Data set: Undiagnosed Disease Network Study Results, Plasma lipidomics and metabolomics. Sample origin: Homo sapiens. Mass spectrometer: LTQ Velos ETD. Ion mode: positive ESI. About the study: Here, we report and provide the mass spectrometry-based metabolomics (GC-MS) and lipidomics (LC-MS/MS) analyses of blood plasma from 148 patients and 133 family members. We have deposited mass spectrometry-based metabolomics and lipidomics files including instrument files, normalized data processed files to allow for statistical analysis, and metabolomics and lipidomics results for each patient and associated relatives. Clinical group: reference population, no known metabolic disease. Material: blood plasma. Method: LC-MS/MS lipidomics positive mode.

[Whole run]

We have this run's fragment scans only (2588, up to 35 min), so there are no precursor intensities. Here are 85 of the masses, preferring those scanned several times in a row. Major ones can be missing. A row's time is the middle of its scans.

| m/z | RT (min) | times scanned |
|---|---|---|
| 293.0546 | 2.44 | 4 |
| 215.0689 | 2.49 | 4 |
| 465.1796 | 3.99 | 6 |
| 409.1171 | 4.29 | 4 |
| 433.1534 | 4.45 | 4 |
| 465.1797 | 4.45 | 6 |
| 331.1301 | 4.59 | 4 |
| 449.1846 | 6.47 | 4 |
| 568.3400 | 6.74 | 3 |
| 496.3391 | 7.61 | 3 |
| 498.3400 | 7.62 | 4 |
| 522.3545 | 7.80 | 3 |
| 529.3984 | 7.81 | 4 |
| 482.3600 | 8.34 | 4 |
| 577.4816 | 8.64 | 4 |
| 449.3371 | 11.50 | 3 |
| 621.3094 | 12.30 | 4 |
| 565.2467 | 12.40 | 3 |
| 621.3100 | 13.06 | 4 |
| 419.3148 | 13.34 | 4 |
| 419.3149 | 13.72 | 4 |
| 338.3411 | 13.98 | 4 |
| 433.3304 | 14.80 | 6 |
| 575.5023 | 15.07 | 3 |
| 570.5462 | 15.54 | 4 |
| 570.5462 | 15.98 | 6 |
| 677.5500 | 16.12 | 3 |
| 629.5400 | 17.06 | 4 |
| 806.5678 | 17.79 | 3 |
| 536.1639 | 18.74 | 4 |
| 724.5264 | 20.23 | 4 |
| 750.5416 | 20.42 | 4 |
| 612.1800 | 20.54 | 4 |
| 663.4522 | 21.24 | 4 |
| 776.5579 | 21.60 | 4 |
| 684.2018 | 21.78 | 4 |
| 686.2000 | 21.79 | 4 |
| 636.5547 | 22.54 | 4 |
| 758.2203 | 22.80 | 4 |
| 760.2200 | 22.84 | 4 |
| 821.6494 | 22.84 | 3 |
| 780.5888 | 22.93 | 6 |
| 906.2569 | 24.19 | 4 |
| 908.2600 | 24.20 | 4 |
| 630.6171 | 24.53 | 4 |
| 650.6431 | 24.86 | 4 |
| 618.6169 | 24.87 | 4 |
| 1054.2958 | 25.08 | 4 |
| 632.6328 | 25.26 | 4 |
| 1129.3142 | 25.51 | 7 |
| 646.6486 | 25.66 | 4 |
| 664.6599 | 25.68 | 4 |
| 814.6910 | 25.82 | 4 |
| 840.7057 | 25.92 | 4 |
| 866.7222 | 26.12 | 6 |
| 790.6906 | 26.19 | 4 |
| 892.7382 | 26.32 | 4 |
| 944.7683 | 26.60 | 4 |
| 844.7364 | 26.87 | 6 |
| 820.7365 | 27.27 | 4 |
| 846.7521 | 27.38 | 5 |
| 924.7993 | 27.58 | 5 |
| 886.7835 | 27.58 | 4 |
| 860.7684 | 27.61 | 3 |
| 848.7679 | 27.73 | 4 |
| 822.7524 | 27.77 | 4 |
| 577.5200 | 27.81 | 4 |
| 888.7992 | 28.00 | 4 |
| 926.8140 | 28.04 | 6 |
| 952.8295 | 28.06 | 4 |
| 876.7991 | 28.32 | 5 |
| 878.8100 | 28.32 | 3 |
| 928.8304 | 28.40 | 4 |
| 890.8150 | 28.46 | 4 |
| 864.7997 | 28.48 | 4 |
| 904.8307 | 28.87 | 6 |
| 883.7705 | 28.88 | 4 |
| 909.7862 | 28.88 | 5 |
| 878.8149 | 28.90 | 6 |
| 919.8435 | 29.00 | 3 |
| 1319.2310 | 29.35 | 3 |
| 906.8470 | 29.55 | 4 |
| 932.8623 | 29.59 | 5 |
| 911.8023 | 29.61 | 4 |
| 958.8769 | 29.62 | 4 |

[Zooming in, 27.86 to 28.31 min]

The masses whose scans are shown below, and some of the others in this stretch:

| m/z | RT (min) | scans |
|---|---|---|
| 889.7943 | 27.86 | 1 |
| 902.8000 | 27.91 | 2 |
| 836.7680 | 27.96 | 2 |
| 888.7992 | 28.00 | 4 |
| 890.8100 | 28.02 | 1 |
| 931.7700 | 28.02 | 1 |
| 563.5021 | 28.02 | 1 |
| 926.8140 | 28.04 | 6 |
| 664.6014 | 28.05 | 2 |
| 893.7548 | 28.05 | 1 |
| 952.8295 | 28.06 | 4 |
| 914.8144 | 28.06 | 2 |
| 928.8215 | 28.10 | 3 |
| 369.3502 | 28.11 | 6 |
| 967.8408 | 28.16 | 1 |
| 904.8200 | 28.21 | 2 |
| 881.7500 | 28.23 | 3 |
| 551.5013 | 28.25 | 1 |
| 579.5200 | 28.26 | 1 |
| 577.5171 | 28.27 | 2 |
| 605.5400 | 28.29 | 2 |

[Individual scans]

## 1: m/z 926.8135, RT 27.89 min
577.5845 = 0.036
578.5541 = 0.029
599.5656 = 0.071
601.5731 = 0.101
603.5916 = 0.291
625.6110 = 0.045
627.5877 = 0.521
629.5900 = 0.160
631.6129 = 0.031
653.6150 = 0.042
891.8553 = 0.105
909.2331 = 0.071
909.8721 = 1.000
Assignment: Ion formula C59H108NO6+; adduct and structure open. A better scan would help confirm this. Much of the strong signal is not assigned to this ion.

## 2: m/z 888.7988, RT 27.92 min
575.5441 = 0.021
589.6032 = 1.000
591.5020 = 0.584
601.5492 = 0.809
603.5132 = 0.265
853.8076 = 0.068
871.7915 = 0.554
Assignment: Ion formula probably C56H106NO6+.

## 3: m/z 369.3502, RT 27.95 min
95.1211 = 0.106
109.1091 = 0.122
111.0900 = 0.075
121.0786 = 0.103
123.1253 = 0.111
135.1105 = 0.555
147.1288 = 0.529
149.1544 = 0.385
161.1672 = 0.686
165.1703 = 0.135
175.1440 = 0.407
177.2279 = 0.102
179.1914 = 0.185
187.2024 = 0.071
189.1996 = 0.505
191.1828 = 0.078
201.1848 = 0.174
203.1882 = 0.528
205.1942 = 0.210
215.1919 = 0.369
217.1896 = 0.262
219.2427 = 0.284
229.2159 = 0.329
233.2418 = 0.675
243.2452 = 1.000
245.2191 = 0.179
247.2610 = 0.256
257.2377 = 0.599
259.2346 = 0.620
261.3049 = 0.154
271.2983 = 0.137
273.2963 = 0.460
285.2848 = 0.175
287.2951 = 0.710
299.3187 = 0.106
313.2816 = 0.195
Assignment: Ion formula probably C27H45+. A better scan would help confirm this. Much of the strong signal is not assigned to this ion.

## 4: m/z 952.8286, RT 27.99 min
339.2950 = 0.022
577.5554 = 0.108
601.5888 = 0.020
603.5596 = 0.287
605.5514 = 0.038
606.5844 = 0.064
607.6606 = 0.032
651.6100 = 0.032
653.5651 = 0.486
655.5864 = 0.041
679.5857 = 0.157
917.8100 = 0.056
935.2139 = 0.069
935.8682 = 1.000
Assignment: Ion formula C61H110NO6+; adduct and structure open. A better scan would help confirm this.

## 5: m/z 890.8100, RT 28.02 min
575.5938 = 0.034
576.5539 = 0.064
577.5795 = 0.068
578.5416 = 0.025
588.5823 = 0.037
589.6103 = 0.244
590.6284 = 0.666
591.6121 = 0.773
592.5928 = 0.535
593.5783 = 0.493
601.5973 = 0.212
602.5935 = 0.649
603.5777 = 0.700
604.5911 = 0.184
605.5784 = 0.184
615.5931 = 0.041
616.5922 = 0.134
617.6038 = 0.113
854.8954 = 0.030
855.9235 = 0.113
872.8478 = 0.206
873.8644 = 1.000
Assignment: Ion formula probably C56H106NO6+. What was isolated is the M+2 isotope of that ion.

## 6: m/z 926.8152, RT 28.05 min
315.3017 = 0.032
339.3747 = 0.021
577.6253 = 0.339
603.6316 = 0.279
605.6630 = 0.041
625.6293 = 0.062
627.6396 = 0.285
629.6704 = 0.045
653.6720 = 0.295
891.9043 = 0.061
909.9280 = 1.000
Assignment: Ion formula probably C59H108NO6+.

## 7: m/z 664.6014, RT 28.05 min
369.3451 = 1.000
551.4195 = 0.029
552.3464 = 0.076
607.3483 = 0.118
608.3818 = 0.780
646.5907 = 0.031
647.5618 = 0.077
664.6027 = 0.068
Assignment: Ion formula probably C45H78NO2+. Much of the strong signal is not assigned to this ion.

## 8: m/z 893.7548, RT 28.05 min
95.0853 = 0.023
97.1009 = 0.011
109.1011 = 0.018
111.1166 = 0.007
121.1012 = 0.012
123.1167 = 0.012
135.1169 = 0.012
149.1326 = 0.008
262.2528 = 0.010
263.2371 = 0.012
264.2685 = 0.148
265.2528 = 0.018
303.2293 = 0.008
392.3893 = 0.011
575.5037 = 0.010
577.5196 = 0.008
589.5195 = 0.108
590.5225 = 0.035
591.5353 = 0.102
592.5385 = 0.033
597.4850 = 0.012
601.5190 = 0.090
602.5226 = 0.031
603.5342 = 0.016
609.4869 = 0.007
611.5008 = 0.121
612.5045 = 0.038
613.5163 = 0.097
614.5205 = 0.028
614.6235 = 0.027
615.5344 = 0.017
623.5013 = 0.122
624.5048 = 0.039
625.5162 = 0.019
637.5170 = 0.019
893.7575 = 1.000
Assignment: Ion formula C56H102NaO6+; adduct and structure open.
Assigned peaks:
  95.0853 C7H11+
  97.1009 C7H13+
  109.1011 C8H13+
  111.1166 C8H15+
  121.1012 C9H13+
  123.1167 C9H15+
  135.1169 C10H15+
  149.1326 C11H17+
  263.2371 C18H31O+
  265.2528 C18H33O+
  303.2293 C18H32NaO2+
  575.5037 C37H67O4+
  577.5196 C37H69O4+
  589.5195 C38H69O4+
  591.5353 C38H71O4+
  601.5190 C39H69O4+
  603.5342 C39H71O4+
  609.4869 C38H66NaO4+
  615.5344 C40H71O4+
  623.5013 C39H68NaO4+
  637.5170 C40H70NaO4+
  893.7575 precursor

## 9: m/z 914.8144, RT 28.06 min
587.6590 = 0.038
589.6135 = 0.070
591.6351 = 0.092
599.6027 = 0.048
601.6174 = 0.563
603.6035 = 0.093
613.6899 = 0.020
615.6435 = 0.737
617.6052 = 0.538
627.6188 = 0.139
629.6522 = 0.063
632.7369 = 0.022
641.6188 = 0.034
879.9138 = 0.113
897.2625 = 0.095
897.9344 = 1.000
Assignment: Ion formula probably C58H108NO6+.

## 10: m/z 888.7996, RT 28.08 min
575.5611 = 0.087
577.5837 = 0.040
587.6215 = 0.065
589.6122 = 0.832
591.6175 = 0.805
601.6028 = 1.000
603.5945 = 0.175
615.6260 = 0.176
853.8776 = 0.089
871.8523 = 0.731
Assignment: Ion formula probably C56H106NO6+.

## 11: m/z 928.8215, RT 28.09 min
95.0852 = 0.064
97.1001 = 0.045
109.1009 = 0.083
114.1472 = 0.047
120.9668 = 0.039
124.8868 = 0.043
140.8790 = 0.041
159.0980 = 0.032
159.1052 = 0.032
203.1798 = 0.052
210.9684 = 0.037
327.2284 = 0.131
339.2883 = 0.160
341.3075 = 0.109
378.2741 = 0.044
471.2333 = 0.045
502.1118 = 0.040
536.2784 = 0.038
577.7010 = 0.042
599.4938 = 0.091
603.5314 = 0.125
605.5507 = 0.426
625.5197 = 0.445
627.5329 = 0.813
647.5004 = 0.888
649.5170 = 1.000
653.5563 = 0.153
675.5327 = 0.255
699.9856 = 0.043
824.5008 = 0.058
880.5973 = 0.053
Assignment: Ion formula C59H108NO6+; adduct and structure open. What was isolated is the M+2 isotope of that ion.

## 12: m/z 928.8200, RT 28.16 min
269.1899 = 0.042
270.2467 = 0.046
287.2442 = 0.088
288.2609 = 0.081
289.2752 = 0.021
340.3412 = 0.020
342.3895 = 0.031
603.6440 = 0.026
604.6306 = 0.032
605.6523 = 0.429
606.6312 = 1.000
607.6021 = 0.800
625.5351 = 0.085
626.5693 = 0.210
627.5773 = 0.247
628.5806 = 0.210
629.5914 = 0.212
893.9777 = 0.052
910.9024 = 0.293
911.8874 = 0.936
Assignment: Ion formula probably C59H108NO6+. What was isolated is the M+2 isotope of that ion.

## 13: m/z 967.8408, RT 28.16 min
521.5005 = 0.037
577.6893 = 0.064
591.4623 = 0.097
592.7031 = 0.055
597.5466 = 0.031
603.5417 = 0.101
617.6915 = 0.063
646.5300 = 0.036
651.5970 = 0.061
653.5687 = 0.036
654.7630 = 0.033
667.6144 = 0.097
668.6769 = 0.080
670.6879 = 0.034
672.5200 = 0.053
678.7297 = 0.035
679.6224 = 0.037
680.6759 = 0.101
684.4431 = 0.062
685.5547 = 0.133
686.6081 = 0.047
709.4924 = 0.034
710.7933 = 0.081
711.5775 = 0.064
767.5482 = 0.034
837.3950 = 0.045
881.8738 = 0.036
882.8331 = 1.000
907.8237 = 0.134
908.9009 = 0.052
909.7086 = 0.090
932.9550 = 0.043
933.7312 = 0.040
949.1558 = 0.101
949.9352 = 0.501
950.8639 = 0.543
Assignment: Ion formula probably C61H111N2O6+. Another ion of the same compound would help confirm this.

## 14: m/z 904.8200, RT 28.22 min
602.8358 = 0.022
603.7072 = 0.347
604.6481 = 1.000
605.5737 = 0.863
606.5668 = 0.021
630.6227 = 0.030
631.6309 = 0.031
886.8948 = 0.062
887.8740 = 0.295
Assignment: Ion formula probably C57H108NO6+. What was isolated is the M+2 isotope of that ion.

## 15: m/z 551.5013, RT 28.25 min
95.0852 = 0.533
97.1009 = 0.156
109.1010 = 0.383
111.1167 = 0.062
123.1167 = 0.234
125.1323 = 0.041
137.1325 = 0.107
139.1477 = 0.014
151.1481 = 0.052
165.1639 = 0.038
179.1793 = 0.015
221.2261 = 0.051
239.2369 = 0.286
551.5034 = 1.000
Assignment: Ion formula C35H67O4+; adduct and structure open.
Assigned peaks:
  95.0852 C7H11+
  97.1009 C7H13+
  109.1010 C8H13+
  111.1167 C8H15+
  123.1167 C9H15+
  125.1323 C9H17+
  137.1325 C10H17+
  151.1481 C11H19+
  165.1639 C12H21+
  221.2261 C16H29+
  239.2369 C16H31O+
  551.5034 precursor

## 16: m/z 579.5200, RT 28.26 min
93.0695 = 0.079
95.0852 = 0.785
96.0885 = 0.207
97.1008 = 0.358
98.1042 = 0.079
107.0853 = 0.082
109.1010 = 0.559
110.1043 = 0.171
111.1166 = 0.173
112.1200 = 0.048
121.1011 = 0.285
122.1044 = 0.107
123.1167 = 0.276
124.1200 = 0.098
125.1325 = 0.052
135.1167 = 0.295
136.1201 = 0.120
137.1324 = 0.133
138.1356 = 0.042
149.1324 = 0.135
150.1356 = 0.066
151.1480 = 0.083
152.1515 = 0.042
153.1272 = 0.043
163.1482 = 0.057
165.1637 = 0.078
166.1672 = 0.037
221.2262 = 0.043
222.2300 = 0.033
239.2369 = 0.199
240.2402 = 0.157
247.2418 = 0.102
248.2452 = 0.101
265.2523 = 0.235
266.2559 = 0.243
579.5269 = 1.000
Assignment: By mass alone: 165.1637 C12H21+, 163.1482 C12H19+, 153.1272 C10H17O+, 151.1480 C11H19+, 149.1324 C11H17+, 137.1324 C10H17+, 135.1167 C10H15+, 125.1325 C9H17+, 123.1167 C9H15+, 121.1011 C9H13+, 111.1166 C8H15+, 109.1010 C8H13+, 107.0853 C8H11+, 97.1008 C7H13+, 95.0852 C7H11+, 93.0695 C7H9+. Formula: undetermined. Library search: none.

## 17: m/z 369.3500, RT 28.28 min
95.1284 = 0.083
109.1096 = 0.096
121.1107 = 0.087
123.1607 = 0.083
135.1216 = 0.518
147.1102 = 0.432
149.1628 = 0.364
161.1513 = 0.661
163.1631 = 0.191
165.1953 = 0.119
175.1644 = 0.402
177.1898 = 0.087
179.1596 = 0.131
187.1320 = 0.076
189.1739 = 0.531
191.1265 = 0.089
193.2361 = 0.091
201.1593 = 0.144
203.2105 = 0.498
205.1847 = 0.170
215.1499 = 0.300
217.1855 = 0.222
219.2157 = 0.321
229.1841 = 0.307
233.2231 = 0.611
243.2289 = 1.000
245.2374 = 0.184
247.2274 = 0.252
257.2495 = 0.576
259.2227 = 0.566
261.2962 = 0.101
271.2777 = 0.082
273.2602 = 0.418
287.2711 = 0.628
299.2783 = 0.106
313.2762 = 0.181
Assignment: Ion formula probably C27H45+. A better scan would help confirm this. Much of the strong signal is not assigned to this ion.

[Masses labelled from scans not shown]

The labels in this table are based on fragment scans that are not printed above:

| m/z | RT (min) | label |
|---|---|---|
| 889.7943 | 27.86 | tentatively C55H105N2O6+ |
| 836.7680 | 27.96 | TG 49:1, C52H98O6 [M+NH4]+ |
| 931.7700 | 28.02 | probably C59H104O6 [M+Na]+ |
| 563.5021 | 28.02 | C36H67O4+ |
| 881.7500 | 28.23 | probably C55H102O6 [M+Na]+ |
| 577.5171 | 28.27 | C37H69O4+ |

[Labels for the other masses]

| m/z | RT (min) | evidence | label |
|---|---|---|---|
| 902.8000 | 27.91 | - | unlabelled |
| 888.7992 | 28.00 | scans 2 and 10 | tentatively C56H106NO6+ |
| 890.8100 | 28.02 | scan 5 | perhaps an isotope peak of C56H106NO6+ |
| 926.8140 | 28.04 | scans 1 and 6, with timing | probably [M+NH4]+ of the molecule that gives 931.7700 (C59H104O6) |
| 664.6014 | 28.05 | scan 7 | tentatively C45H78NO2+ (the spectrum may be mixed) |
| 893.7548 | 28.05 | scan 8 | C56H102NaO6+ |
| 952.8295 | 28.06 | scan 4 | probably C61H110NO6+ |
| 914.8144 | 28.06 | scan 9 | tentatively C58H108NO6+ |
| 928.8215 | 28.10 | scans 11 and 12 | perhaps an isotope peak of C59H108NO6+ |
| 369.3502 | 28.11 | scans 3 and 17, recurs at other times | tentatively C27H45+ (the spectrum may be mixed) (perhaps background, or a peak's tail) |
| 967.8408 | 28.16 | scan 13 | tentatively C61H111N2O6+ |
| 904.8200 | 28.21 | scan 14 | perhaps an isotope peak of C57H108NO6+ |
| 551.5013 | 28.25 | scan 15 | C35H67O4+ |
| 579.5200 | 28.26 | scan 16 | unlabelled |
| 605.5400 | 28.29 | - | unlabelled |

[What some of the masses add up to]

- At 28.02 min, 2 masses probably come from one molecule, C59H104O6: 931.7700 [M+Na]+ and 926.8140 [M+NH4]+.